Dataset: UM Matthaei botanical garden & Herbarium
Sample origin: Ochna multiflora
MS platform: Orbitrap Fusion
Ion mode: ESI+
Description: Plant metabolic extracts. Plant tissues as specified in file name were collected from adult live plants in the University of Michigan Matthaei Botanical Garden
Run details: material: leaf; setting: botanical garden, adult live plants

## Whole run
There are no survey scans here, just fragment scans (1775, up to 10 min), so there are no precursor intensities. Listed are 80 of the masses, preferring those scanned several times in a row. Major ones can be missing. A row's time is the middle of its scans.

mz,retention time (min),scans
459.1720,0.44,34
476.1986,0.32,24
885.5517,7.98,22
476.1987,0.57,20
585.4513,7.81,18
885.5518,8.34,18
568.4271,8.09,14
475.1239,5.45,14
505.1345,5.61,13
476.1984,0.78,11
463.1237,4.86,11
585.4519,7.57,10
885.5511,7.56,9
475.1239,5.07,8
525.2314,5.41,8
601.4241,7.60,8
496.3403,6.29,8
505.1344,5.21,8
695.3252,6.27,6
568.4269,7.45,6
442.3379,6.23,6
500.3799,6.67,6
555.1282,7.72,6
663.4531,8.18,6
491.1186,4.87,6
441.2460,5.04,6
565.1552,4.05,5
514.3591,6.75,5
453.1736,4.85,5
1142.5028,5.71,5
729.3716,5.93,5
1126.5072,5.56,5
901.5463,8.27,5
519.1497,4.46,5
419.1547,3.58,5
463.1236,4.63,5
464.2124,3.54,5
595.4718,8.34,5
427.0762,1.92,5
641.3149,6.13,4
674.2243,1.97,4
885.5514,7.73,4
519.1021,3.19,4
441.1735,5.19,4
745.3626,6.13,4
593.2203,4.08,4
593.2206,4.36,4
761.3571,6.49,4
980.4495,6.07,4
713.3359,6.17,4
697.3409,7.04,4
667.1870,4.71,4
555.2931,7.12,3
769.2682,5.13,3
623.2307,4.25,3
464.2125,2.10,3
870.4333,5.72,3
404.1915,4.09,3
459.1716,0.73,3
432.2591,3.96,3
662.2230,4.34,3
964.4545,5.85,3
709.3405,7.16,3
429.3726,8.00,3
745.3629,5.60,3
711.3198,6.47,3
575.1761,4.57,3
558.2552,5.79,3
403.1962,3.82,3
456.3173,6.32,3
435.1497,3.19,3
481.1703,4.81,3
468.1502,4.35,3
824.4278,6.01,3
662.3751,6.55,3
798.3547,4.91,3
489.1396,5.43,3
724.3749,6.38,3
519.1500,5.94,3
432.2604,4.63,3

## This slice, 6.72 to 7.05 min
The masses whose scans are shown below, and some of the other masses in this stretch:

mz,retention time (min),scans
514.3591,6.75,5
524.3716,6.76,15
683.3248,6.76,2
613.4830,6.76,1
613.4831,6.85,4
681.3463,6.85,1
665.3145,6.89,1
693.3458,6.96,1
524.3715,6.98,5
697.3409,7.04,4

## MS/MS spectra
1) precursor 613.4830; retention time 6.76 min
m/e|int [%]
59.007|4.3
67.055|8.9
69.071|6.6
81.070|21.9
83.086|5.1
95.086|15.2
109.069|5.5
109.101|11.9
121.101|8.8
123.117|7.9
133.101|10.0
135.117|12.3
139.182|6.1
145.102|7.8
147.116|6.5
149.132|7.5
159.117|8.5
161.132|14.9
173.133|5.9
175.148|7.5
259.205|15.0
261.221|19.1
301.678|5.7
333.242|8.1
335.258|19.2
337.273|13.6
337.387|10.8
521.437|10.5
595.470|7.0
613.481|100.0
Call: C39H65O5+; most likely C39H64O5 as [M+H]+. No structure assigned. (p = 0.94). Class: Glycerolipids.
Fragment ions:
- 67.055: C5H7+
- 69.071: C5H9+
- 81.070: C6H9+
- 83.086: C6H11+
- 95.086: C7H11+
- 109.101: C8H13+
- 121.101: C9H13+
- 123.117: C9H15+
- 133.101: C10H13+
- 135.117: C10H15+
- 145.102: C11H13+
- 147.116: C11H15+
- 149.132: C11H17+
- 159.117: C12H15+
- 161.132: C12H17+
- 173.133: C13H17+
- 175.148: C13H19+
- 259.205: C18H27O+
- 261.221: C18H29O+
- 333.242: C21H33O3+
- 335.258: C21H35O3+
- 337.273: C21H37O3+
- 521.437: C36H57O2+ (C3H8O3 lost)
- 613.481: C39H65O5+ precursor

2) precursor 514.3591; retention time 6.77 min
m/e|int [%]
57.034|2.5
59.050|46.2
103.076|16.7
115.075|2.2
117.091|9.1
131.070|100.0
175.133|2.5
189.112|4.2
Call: C24H52NO10+; most likely C24H48O10 as [M+NH4]+. No structure assigned. (p = 0.98).
Possible structures for C24H48O10 [M+NH4]+ (probability):
- 0.16 CC(O)COC(C)COC(C)COC(C)COC(C)COC(C)COC(C)COC(C)C(=O)O (in silico)
- 0.08 CC(O)COC(C)COC(C)COC(C)C(=O)OC(C)COC(C)COC(C)COC(C)CO
- 0.04 CC(O)COC(C)COC(C)COC(C)COC(C)COC(C)COC(C)COCCC(=O)O
- 0.72 other
Fragment ions:
- 59.050: C3H7O+
- 103.076: C5H11O2+
- 117.091: C6H13O2+
- 131.070: C6H11O3+
- 189.112: C9H17O4+

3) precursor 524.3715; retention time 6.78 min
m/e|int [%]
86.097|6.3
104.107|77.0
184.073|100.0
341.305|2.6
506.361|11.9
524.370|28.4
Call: Fragments are those of a lysophosphatidylcholine. Mass fits LPC 18:0, C26H54NO7P, as [M+H]+. The spectrum gives chain length, not branching or attachment site.
Fragment ions:
- 86.097: C5H12N+
- 104.107: C5H14NO+
- 184.073: C5H15NO4P+
- 506.361: C26H53NO6P+ (H2O lost)
- 524.370: C26H55NO7P+ precursor

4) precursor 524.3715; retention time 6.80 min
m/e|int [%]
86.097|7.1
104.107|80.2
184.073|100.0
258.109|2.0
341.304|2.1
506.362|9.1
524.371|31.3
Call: [M+H]+ of LPC 18:0, C26H54NO7P (rule-based lipid annotation).
Fragment ions:
- 86.097: C5H12N+
- 104.107: C5H14NO+
- 184.073: C5H15NO4P+
- 506.362: C26H53NO6P+ (H2O lost)
- 524.371: C26H55NO7P+ precursor

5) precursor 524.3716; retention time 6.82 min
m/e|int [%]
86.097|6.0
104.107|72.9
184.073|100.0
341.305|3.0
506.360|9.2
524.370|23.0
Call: Level 3: LPC 18:0 | C26H54NO7P | [M+H]+.
Fragment ions:
- 86.097: C5H12N+
- 104.107: C5H14NO+
- 184.073: C5H15NO4P+
- 506.360: C26H53NO6P+ (H2O lost)
- 524.370: C26H55NO7P+ precursor

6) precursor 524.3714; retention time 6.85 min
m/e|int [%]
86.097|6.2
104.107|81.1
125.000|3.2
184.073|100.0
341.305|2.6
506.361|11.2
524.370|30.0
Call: Level 3: LPC 18:0 | C26H54NO7P | [M+H]+.
Fragment ions:
- 86.097: C5H12N+
- 104.107: C5H14NO+
- 184.073: C5H15NO4P+
- 506.361: C26H53NO6P+ (H2O lost)
- 524.370: C26H55NO7P+ precursor

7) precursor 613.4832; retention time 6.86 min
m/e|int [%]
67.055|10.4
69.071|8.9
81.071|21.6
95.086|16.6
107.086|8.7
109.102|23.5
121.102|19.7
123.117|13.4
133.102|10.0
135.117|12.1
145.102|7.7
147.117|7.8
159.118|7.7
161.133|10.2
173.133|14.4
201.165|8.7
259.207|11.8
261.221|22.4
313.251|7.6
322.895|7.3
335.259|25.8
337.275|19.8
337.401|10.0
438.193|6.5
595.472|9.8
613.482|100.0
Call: The ion is C39H65O5+. (p = 1.00). Class: Glycerolipids.
Fragment ions:
- 67.055: C5H7+
- 69.071: C5H9+
- 81.071: C6H9+
- 95.086: C7H11+
- 107.086: C8H11+
- 109.102: C8H13+
- 121.102: C9H13+
- 123.117: C9H15+
- 133.102: C10H13+
- 135.117: C10H15+
- 145.102: C11H13+
- 147.117: C11H15+
- 159.118: C12H15+
- 161.133: C12H17+
- 173.133: C13H17+
- 201.165: C15H21+
- 259.207: C18H27O+
- 261.221: C18H29O+
- 335.259: C21H35O3+
- 337.275: C21H37O3+
- 595.472: C39H63O4+ (H2O lost)
- 613.482: C39H65O5+ precursor

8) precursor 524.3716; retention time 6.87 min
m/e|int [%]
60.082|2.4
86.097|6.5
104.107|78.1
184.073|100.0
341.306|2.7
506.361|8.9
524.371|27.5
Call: LPC 18:0, C26H54NO7P, [M+H]+; lysophosphatidylcholine by its class-specific fragments. The spectrum gives chain length, not branching or attachment site.
Fragment ions:
- 86.097: C5H12N+
- 104.107: C5H14NO+
- 184.073: C5H15NO4P+
- 506.361: C26H53NO6P+ (H2O lost)
- 524.371: C26H55NO7P+ precursor

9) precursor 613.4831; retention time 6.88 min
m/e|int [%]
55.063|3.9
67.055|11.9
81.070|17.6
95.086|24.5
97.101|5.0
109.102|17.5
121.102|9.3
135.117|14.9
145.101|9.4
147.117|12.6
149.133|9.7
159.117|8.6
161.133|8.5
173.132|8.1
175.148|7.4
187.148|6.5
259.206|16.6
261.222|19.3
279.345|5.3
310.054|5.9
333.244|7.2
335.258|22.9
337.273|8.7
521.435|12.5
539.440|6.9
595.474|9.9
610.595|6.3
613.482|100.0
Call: The ion is C39H65O5+. (p = 1.00).
Fragment ions:
- 67.055: C5H7+
- 81.070: C6H9+
- 95.086: C7H11+
- 97.101: C7H13+
- 109.102: C8H13+
- 121.102: C9H13+
- 135.117: C10H15+
- 145.101: C11H13+
- 147.117: C11H15+
- 149.133: C11H17+
- 159.117: C12H15+
- 161.133: C12H17+
- 173.132: C13H17+
- 175.148: C13H19+
- 187.148: C14H19+
- 259.206: C18H27O+
- 261.222: C18H29O+
- 333.244: C21H33O3+
- 335.258: C21H35O3+
- 521.435: C36H57O2+ (C3H8O3 lost)
- 595.474: C39H63O4+ (H2O lost)
- 613.482: C39H65O5+ precursor

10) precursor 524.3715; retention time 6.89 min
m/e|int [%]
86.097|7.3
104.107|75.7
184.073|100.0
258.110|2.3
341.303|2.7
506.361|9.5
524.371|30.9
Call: LPC 18:0, C26H54NO7P, [M+H]+; lysophosphatidylcholine by its class-specific fragments. The spectrum gives chain length, not branching or attachment site.
Fragment ions:
- 86.097: C5H12N+
- 104.107: C5H14NO+
- 184.073: C5H15NO4P+
- 506.361: C26H53NO6P+ (H2O lost)
- 524.371: C26H55NO7P+ precursor

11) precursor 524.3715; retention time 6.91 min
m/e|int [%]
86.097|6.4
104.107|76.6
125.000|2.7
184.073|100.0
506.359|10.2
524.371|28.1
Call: Level 3: LPC 18:0 | C26H54NO7P | [M+H]+. The spectrum gives chain length, not branching or attachment site.
Fragment ions:
- 86.097: C5H12N+
- 104.107: C5H14NO+
- 184.073: C5H15NO4P+
- 506.359: C26H53NO6P+ (H2O lost)
- 524.371: C26H55NO7P+ precursor

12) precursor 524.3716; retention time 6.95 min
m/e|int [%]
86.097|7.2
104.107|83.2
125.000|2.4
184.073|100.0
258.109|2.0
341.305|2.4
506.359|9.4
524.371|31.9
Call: Lipid: LPC 18:0 (C26H54NO7P, [M+H]+).
Fragment ions:
- 86.097: C5H12N+
- 104.107: C5H14NO+
- 184.073: C5H15NO4P+
- 524.371: C26H55NO7P+ precursor

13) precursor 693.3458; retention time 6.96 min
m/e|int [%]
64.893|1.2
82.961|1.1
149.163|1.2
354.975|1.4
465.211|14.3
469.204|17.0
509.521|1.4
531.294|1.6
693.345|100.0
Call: Best ion formula, uncertain: C34H54NaO13+. (p = 0.52).
Fragment ions:
- 469.204: C21H34NaO10+
- 531.294: C28H44NaO8+ (C6H10O5 lost)
- 693.345: C34H54NaO13+ precursor

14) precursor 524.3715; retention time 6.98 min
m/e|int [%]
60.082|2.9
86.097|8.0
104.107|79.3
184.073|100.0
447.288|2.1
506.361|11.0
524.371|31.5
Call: Level 3: LPC 18:0 | C26H54NO7P | [M+H]+.
Fragment ions:
- 86.097: C5H12N+
- 104.107: C5H14NO+
- 184.073: C5H15NO4P+
- 506.361: C26H53NO6P+ (H2O lost)
- 524.371: C26H55NO7P+ precursor

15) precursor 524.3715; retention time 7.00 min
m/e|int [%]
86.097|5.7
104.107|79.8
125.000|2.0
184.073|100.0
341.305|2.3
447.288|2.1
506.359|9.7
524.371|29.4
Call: LPC 18:0, C26H54NO7P, [M+H]+; lysophosphatidylcholine by its class-specific fragments. The spectrum gives chain length, not branching or attachment site.
Fragment ions:
- 86.097: C5H12N+
- 104.107: C5H14NO+
- 184.073: C5H15NO4P+
- 524.371: C26H55NO7P+ precursor

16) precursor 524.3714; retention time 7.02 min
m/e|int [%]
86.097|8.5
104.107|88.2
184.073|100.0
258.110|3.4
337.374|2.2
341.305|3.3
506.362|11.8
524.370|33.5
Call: [M+H]+ of LPC 18:0, C26H54NO7P (rule-based lipid annotation). The spectrum gives chain length, not branching or attachment site.
Fragment ions:
- 86.097: C5H12N+
- 104.107: C5H14NO+
- 184.073: C5H15NO4P+
- 506.362: C26H53NO6P+ (H2O lost)
- 524.370: C26H55NO7P+ precursor

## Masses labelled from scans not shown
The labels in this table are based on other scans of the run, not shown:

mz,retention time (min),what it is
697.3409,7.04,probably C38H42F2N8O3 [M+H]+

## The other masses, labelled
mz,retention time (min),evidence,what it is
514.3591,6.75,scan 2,probably C24H48O10 [M+NH4]+
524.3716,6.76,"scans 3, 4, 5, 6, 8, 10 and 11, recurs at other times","LPC 18:0, C26H54NO7P [M+H]+ (perhaps background, or a peak's tail)"
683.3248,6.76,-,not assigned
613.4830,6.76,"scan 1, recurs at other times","probably C39H64O5 [M+H]+ (perhaps background, or a peak's tail)"
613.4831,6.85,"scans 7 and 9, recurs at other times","C39H65O5+ (perhaps background, or a peak's tail)"
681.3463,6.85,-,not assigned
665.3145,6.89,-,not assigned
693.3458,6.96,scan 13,tentatively C34H54NaO13+
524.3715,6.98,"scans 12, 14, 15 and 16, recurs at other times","LPC 18:0, C26H54NO7P [M+H]+ (perhaps background, or a peak's tail)"